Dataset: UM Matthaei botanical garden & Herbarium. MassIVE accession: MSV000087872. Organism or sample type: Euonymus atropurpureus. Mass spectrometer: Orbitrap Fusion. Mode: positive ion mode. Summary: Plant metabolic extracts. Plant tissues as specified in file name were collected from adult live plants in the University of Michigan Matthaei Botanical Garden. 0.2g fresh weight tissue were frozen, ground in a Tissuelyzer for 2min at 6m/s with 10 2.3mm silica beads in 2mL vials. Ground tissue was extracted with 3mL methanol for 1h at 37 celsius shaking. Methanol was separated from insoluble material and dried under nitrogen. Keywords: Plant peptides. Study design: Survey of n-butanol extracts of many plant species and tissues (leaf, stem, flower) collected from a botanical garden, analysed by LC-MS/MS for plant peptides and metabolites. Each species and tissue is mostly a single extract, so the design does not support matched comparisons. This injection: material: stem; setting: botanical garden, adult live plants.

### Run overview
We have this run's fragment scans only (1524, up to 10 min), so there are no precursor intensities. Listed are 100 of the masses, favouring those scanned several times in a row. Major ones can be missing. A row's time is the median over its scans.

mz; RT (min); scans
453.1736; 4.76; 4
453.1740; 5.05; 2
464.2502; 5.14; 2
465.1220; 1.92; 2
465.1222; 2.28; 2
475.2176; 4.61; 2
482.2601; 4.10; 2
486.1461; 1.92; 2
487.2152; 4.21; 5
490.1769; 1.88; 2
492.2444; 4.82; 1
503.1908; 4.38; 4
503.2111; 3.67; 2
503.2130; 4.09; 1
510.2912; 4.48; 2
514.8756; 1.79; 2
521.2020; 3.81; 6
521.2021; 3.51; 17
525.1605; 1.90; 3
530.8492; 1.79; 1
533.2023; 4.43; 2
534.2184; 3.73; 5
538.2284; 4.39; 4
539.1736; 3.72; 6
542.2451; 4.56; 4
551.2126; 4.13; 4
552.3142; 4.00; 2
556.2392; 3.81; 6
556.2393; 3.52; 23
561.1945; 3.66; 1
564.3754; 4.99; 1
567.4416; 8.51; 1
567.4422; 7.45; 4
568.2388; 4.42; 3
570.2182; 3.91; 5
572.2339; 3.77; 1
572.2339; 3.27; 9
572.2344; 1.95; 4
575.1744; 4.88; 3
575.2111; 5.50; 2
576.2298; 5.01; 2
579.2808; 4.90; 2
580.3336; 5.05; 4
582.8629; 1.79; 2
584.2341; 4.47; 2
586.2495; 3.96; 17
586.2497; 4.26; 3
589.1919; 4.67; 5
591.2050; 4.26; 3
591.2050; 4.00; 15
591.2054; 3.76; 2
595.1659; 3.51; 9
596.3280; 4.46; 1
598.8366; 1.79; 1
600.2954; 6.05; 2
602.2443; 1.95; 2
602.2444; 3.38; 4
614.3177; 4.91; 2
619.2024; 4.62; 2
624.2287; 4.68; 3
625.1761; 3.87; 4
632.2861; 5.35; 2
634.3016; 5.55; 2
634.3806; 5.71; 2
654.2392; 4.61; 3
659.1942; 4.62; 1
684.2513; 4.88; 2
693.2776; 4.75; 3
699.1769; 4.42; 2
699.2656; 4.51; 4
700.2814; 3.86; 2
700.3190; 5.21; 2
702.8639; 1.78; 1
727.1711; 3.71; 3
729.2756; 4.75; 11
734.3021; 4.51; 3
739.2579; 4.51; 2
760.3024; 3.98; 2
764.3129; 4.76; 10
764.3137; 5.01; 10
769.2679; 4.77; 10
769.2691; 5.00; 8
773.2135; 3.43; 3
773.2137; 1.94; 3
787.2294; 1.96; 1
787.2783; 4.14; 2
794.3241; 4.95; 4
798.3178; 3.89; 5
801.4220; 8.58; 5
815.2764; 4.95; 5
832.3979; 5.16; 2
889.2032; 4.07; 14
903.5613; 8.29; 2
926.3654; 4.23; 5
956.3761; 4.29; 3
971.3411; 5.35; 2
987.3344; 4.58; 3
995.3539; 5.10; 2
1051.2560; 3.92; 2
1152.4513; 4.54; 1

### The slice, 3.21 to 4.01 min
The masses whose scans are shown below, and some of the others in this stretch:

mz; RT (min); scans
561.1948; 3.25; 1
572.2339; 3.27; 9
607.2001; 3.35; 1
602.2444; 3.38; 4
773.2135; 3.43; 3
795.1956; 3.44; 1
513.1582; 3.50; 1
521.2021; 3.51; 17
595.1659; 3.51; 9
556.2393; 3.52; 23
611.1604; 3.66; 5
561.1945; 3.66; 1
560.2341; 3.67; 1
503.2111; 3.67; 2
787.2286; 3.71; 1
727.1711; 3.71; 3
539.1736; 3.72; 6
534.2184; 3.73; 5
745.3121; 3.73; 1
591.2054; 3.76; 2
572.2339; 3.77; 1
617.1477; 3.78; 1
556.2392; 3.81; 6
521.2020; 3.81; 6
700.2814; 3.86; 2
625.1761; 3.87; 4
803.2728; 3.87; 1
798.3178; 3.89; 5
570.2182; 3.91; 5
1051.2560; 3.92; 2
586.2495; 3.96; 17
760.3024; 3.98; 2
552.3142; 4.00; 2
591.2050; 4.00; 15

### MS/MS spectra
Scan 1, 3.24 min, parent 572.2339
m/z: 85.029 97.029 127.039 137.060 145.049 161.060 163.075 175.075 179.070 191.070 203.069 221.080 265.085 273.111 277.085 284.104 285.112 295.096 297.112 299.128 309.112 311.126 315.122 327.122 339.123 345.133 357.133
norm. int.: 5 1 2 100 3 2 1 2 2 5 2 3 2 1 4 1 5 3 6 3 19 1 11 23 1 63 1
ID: Ion C26H38NO13+, likely [M+NH4]+ of C26H34O13; structure open. Confidence 0.99.
Peak assignments:
85.029 C4H5O2+
137.060 C8H9O2+
191.070 C11H11O3+
285.112 C17H17O4+
297.112 C18H17O4+
309.112 C19H17O4+
315.122 C18H19O5+
345.133 C19H21O6+
Structure candidates for C26H34O13 [M+NH4]+, most likely first:
COc1cc(C2OCC(O)(Cc3ccc(OC4OC(CO)C(O)C(O)C4O)c(OC)c3)C2(O)CO)ccc1O (0.06)
COc1cc(CC2(O)COC(c3ccc(OC4OC(CO)C(O)C(O)C4O)c(OC)c3)C2(O)CO)ccc1O (0.04)
other (0.90)

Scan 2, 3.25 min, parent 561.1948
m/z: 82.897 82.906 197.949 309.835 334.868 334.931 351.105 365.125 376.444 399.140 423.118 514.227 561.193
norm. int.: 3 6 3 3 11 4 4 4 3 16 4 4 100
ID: Ion formula probably C26H34NaO12+.

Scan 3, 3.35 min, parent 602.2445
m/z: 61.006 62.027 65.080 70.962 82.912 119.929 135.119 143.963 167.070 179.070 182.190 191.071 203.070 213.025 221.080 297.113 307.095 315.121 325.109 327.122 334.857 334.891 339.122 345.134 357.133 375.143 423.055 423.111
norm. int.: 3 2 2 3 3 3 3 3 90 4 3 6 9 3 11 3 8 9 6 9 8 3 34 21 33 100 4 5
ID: Ion C27H40NO14+, likely [M+NH4]+ of C27H36O14; structure open. Confidence 0.98.
Peak assignments:
167.070 C9H11O3+
179.070 C10H11O3+
191.071 C11H11O3+
203.070 C12H11O3+
221.080 C12H13O4+
307.095 C19H15O4+
315.121 C18H19O5+
325.109 C19H17O5+
327.122 C19H19O5+
345.134 C19H21O6+
375.143 C20H23O7+

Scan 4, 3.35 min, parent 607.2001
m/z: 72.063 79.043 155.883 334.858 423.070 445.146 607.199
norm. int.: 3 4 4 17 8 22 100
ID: Elutes with scan 3, and the two masses fit one molecule, C27H36O14, as [M+NH4]+ there and [M+Na]+ here. So this ion is probably C27H36NaO14+.

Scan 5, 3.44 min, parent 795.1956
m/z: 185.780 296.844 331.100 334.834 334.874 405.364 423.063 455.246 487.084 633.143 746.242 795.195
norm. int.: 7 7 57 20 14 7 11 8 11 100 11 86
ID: Ion C33H40NaO21+, likely [M+Na]+ of C33H40O21; structure open. Confidence 0.95.
Peak assignments:
331.100 C12H20NaO9+
487.084 C21H20NaO12+
633.143 C27H30NaO16+
795.195 precursor
Structure candidates for C33H40O21 [M+Na]+, most likely first:
quercetin 3-rutinoside-7-galactoside, CC1OC(OCC2OC(Oc3c(-c4ccc(O)c(O)c4)oc4cc(OC5OC(CO)C(O)C(O)C5O)cc(O)c4c3=O)C(O)C(O)C2O)C(O)C(O)C1O (0.15)
CC1OC(Oc2cc(O)c3c(=O)c(OC4OC(CO)C(O)C(O)C4O)c(-c4ccc(O)c(O)c4)oc3c2)C(O)C(O)C1OC1OC(CO)C(O)C(O)C1O (0.06)
other (0.79)

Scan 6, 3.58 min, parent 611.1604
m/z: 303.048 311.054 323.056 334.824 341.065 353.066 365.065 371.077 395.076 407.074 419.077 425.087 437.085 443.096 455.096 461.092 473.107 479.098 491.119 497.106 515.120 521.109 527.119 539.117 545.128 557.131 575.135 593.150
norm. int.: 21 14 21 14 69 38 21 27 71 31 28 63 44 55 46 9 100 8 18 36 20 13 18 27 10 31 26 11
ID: The ion is C27H31O16+. Confidence 1.00.
Peak assignments:
311.054 C17H11O6+
323.056 C18H11O6+
341.065 C18H13O7+
353.066 C19H13O7+
371.077 C19H15O8+
443.096 C22H19O10+
461.092 C18H21O14+
473.107 C23H21O11+
479.098 C25H19O10+
491.119 C23H23O12+
497.106 C25H21O11+
515.120 C25H23O12+
521.109 C27H21O11+
527.119 C26H23O12+
539.117 C27H23O12+
545.128 C26H25O13+
557.131 C27H25O13+
593.150 C27H29O15+

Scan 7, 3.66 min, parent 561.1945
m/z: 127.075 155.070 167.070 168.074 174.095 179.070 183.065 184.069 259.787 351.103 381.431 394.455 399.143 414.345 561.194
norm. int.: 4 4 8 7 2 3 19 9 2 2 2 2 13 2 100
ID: Ion C26H34NaO12+, likely [M+Na]+ of C26H34O12; structure open. Confidence 0.97.
Peak assignments:
127.075 C7H11O2+
155.070 C8H11O3+
167.070 C9H11O3+
179.070 C10H11O3+
183.065 C9H11O4+
561.194 precursor

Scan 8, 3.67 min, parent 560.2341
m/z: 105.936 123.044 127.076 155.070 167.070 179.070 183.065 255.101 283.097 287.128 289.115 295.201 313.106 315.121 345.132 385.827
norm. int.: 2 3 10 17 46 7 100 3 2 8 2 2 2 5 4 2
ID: Ion C25H38NO13+, likely [M+NH4]+ of C25H34O13; structure open. Confidence 0.99.
Peak assignments:
127.076 C7H11O2+
155.070 C8H11O3+
167.070 C9H11O3+
179.070 C10H11O3+
183.065 C9H11O4+
287.128 C17H19O4+

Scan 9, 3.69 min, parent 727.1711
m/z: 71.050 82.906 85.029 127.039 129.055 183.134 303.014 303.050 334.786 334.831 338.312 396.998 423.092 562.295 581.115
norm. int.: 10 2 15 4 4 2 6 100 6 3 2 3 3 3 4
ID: Ion C31H35O20+, likely [M+H]+ of C31H34O20; structure open. Confidence 0.84.
Peak assignments:
71.050 C4H7O+
85.029 C4H5O2+
303.050 C15H11O7+
581.115 C25H25O16+

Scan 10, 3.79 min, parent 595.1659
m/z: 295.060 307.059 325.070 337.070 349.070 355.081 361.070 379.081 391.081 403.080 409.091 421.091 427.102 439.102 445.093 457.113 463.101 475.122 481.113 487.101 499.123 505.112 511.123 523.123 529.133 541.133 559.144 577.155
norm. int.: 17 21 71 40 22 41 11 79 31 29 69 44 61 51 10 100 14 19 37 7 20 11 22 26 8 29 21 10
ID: [M+H]+, C27H30O15, O=c1cc(-c2ccc(O)cc2)oc2c(C3OC(CO)C(O)C(O)C3O)c(O)c(C3OC(CO)C(O)C(O)C3O)c(O)c12, Vicenin 2 [level 2] A positional isomer or stereoisomer could give the same spectrum.
Peak assignments:
295.060 C17H11O5+
307.059 C18H11O5+
325.070 C18H13O6+
337.070 C19H13O6+
355.081 C19H15O7+
427.102 C22H19O9+
445.093 C25H17O8+
457.113 C23H21O10+
463.101 C25H19O9+
481.113 C25H21O10+
499.123 C25H23O11+
505.112 C27H21O10+
511.123 C26H23O11+
523.123 C27H23O11+
541.133 C27H25O12+
559.144 C27H27O13+

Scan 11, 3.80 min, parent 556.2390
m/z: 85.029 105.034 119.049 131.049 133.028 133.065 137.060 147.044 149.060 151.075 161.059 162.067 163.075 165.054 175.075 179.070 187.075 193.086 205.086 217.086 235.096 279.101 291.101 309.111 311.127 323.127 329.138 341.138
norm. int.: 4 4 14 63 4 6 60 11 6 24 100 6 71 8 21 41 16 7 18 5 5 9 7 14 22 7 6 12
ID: Tentatively COc1cc(C(OC2OC(CO)C(O)C(O)C2O)C(CO)Oc2ccc(C=CCO)cc2OC)ccc1O or a related isomer (C26H34O12, [M+NH4]+). Confidence 0.53.
Peak assignments:
105.034 C7H5O+
119.049 C8H7O+
131.049 C9H7O+
133.065 C9H9O+
137.060 C8H9O2+
147.044 C9H7O2+
149.060 C9H9O2+
151.075 C9H11O2+
161.059 C10H9O2+
163.075 C10H11O2+
165.054 C9H9O3+
175.075 C11H11O2+
179.070 C10H11O3+
187.075 C12H11O2+
193.086 C11H13O3+
205.086 C12H13O3+
217.086 C13H13O3+
235.096 C13H15O4+
279.101 C18H15O3+
291.101 C19H15O3+
329.138 C19H21O5+

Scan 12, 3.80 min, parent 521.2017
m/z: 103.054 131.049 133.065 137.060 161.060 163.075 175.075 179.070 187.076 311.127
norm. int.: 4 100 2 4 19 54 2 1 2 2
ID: Comes out with scan 11, and together they fit one molecule, C26H34O12, as [M+NH4]+ there and [M+H-H2O]+ here. That would make the ion C26H33O11+.
Peak assignments:
103.054 C8H7+
131.049 C9H7O+
137.060 C8H9O2+
161.060 C10H9O2+
163.075 C10H11O2+

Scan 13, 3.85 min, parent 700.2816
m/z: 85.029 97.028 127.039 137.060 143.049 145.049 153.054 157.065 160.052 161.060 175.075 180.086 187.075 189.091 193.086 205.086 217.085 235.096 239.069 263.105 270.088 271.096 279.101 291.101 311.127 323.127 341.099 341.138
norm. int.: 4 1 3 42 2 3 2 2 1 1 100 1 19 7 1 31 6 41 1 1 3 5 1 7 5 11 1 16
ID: [M+NH4]+, C32H42O16, COc1cc(C2OCC3C(c4ccc(OC5OC(CO)C(O)C(O)C5O)c(OC)c4)OCC23)ccc1OC1OC(CO)C(O)C(O)C1O, Pinoresinol diglucoside [level 2] No standard was run, so an isomer is possible.
Peak assignments:
85.029 C4H5O2+
137.060 C8H9O2+
143.049 C10H7O+
153.054 C8H9O3+
175.075 C11H11O2+
187.075 C12H11O2+
189.091 C12H13O2+
205.086 C12H13O3+
217.085 C13H13O3+
235.096 C13H15O4+
271.096 C16H15O4+
291.101 C19H15O3+
311.127 C19H19O4+
323.127 C20H19O4+
341.138 C20H21O5+

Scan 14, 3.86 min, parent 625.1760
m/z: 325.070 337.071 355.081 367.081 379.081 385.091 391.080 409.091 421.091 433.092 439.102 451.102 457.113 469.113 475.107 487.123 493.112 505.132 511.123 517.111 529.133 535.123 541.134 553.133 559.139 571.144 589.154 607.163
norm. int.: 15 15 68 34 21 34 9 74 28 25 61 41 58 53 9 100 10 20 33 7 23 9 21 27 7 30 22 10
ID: The ion is C28H33O16+. Confidence 1.00.
Peak assignments:
325.070 C18H13O6+
337.071 C19H13O6+
355.081 C19H15O7+
367.081 C20H15O7+
385.091 C20H17O8+
457.113 C23H21O10+
475.107 C19H23O14+
487.123 C24H23O11+
493.112 C26H21O10+
505.132 C24H25O12+
511.123 C26H23O11+
529.133 C26H25O12+
535.123 C28H23O11+
541.134 C27H25O12+
553.133 C28H25O12+
571.144 C28H27O13+
589.154 C28H29O14+
607.163 C28H31O15+

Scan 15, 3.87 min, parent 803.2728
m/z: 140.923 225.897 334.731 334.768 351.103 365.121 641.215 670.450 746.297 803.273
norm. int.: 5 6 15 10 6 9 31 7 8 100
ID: The ion is C37H48NaO18+. Another ion of the same compound would help confirm this.

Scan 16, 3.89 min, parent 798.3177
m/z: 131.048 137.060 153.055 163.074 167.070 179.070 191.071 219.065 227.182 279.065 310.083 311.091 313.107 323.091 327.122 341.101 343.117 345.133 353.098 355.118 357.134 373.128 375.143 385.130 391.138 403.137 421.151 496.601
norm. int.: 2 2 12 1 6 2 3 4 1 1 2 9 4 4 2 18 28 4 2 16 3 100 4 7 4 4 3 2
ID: Ion C37H52NO18+, likely [M+NH4]+ of C37H48O18; structure open. Confidence 0.92.
Peak assignments:
153.055 C8H9O3+
167.070 C9H11O3+
311.091 C18H15O5+
313.107 C18H17O5+
341.101 C19H17O6+
343.117 C19H19O6+
345.133 C19H21O6+
355.118 C20H19O6+
373.128 C20H21O7+
391.138 C20H23O8+

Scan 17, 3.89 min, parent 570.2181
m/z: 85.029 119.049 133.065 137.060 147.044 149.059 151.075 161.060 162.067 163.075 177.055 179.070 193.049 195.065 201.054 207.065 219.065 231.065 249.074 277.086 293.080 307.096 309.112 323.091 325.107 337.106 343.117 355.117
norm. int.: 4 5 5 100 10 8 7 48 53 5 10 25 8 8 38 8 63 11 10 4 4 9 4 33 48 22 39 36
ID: Ion C26H36NO13+, likely [M+NH4]+ of C26H32O13; structure open. Confidence 0.99.
Peak assignments:
85.029 C4H5O2+
119.049 C8H7O+
133.065 C9H9O+
137.060 C8H9O2+
147.044 C9H7O2+
149.059 C9H9O2+
151.075 C9H11O2+
161.060 C10H9O2+
162.067 C10H10O2+•
163.075 C10H11O2+
177.055 C10H9O3+
179.070 C10H11O3+
193.049 C10H9O4+
195.065 C10H11O4+
201.054 C12H9O3+
207.065 C11H11O4+
219.065 C12H11O4+
231.065 C13H11O4+
249.074 C13H13O5+
293.080 C18H13O4+
307.096 C19H15O4+
309.112 C19H17O4+
343.117 C19H19O6+
Structure candidates for C26H32O13 [M+NH4]+, most likely first:
COc1cc(C=CC(=O)O)ccc1OC(CO)C(O)c1ccc(OC2OC(CO)C(O)C(O)C2O)c(OC)c1 (0.08)
COc1cc(C(OC2OC(CO)C(O)C(O)C2O)C(CO)Oc2ccc(C=CC(=O)O)cc2OC)ccc1O (in silico) (0.05)
other (0.87)

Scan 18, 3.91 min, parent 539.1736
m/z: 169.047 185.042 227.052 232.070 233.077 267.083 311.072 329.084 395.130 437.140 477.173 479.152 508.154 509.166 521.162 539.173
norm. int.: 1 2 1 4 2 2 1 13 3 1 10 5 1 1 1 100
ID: Ion C23H32NaO13+, likely [M+Na]+ of C23H32O13; structure open. Confidence 0.98.
Peak assignments:
169.047 C6H10NaO4+
185.042 C6H10NaO5+
227.052 C8H12NaO6+
232.070 C11H13NaO4+•
233.077 C11H14NaO4+
267.083 C11H16NaO6+
311.072 C12H16NaO8+
329.084 C12H18NaO9+
395.130 C17H24NaO9+
437.140 C19H26NaO10+
477.173 C22H30NaO10+
479.152 C21H28NaO11+
521.162 C23H30NaO12+
539.173 precursor
Structure candidates for C23H32O13 [M+Na]+, most likely first:
COc1cc(C=CCO)cc(OC)c1OC1OC(COC(=O)CC(C)(O)CC(=O)O)C(O)C(O)C1O (0.44)
COC(=O)CCc1ccc(OC)cc1OC1OC(COC(=O)CC(C)(O)CC(=O)O)C(O)C(O)C1O (0.05)
other (0.51)

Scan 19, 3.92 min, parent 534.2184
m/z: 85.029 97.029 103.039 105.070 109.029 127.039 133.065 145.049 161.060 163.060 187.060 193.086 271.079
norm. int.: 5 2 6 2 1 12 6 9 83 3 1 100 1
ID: Appears at about the same time as scan 18, and the two masses fit one molecule, C23H32O13, as [M+Na]+ there and [M+NH4]+ here. Tentatively COc1cc(C=CCOC(=O)CC(C)(O)CC(=O)O)cc(OC)c1OC1OC(CO)C(O)C(O)C1O or a related isomer (C23H32O13, [M+NH4]+). Confidence 0.52.
Peak assignments:
85.029 C4H5O2+
103.039 C4H7O3+
127.039 C6H7O3+
133.065 C9H9O+
145.049 C6H9O4+
161.060 C10H9O2+
193.086 C11H13O3+
Structure candidates for C23H32O13 [M+NH4]+, most likely first:
COc1cc(C=CCOC(=O)CC(C)(O)CC(=O)O)cc(OC)c1OC1OC(CO)C(O)C(O)C1O (0.15)
COc1cc(C=CCO)cc(OC)c1OC1OC(COC(=O)CC(C)(O)CC(=O)O)C(O)C(O)C1O (0.06)
other (0.79)

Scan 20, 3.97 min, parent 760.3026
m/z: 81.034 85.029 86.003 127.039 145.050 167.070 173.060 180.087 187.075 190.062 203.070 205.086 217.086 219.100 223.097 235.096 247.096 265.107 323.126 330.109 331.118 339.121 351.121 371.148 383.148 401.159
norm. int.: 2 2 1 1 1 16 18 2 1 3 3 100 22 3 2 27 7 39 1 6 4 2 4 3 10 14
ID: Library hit: Eleutheroside E; C34H46O18; [M+NH4]+; COc1cc(C2OCC3C(c4cc(OC)c(OC5OC(CO)C(O)C(O)C5O)c(OC)c4)OCC23)cc(OC)c1OC1OC(CO)C(O)C(O)C1O. A positional isomer or stereoisomer could give the same spectrum.
Peak assignments:
167.070 C9H11O3+
173.060 C11H9O2+
203.070 C12H11O3+
205.086 C12H13O3+
217.086 C13H13O3+
219.100 C13H15O3+
235.096 C13H15O4+
247.096 C14H15O4+
265.107 C14H17O5+
323.126 C20H19O4+
331.118 C18H19O6+
351.121 C21H19O5+
371.148 C21H23O6+
383.148 C22H23O6+
401.159 C22H25O7+

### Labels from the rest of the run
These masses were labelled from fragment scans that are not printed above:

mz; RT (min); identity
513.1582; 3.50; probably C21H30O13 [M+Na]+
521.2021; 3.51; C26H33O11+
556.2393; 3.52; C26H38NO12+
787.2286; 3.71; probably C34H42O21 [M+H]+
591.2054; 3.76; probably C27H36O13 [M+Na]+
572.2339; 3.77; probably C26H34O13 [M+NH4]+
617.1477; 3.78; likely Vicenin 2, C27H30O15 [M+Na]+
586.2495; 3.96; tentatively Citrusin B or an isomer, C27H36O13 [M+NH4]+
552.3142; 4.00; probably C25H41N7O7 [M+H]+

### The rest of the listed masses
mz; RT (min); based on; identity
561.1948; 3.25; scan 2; tentatively C26H34NaO12+
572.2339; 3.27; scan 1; probably C26H34O13 [M+NH4]+
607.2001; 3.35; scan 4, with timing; probably [M+Na]+ of the molecule that gives 602.2444 (C27H36O14)
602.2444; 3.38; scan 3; probably C27H36O14 [M+NH4]+
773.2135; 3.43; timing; probably [M+H]+ of the molecule that gives 795.1956 (C33H40O21)
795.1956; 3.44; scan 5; probably C33H40O21 [M+Na]+
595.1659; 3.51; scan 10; putatively Vicenin 2, C27H30O15 [M+H]+
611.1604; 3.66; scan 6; C27H31O16+
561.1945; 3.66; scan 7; probably C26H34O12 [M+Na]+
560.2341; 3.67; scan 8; probably C25H34O13 [M+NH4]+
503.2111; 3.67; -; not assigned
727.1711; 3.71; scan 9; probably C31H34O20 [M+H]+
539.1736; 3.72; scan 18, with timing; probably [M+Na]+ of the molecule that gives 534.2184 (C23H32O13)
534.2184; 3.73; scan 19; tentatively COc1cc(C=CCOC(=O)CC(C)(O)CC(=O)O)cc(OC)c1OC1OC(CO)C(O)C(O)C1O or an isomer, C23H32O13 [M+NH4]+
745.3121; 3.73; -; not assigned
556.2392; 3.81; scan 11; tentatively COc1cc(C(OC2OC(CO)C(O)C(O)C2O)C(CO)Oc2ccc(C=CCO)cc2OC)ccc1O or an isomer, C26H34O12 [M+NH4]+
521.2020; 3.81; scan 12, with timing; probably [M+H-H2O]+ of the molecule that gives 556.2392 (C26H34O12)
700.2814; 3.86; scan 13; putatively Pinoresinol diglucoside or an isomer, C32H42O16 [M+NH4]+
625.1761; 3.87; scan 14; C28H33O16+
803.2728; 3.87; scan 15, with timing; probably [M+Na]+ of the molecule that gives 798.3178 (C37H48O18)
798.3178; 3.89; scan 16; probably C37H48O18 [M+NH4]+
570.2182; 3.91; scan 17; probably C26H32O13 [M+NH4]+
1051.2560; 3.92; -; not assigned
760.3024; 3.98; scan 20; putatively Eleutheroside E or an isomer, C34H46O18 [M+NH4]+
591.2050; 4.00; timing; probably [M+Na]+ of the molecule that gives 586.2495 (tentatively Citrusin B or an isomer)

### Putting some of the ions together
- At 3.38 min, 2 masses probably come from one molecule, C27H36O14: 602.2444 [M+NH4]+ and 607.2001 [M+Na]+.
- At 3.44 min, 2 masses probably come from one molecule, C33H40O21: 795.1956 [M+Na]+ and 773.2135 [M+H]+.
- At 3.73 min, 2 masses probably come from one molecule, tentatively COc1cc(C=CCOC(=O)CC(C)(O)CC(=O)O)cc(OC)c1OC1OC(CO)C(O)C(O)C1O or an isomer (C23H32O13): 534.2184 [M+NH4]+ and 539.1736 [M+Na]+.
- At 3.81 min, 2 masses probably come from one molecule, tentatively COc1cc(C(OC2OC(CO)C(O)C(O)C2O)C(CO)Oc2ccc(C=CCO)cc2OC)ccc1O or an isomer (C26H34O12): 556.2392 [M+NH4]+ and 521.2020 [M+H-H2O]+.
- At 3.89 min, 2 masses probably come from one molecule, C37H48O18: 798.3178 [M+NH4]+ and 803.2728 [M+Na]+.
- At 3.96 min, 2 masses probably come from one molecule, tentatively Citrusin B or an isomer (C27H36O13): 586.2495 [M+NH4]+ and 591.2050 [M+Na]+.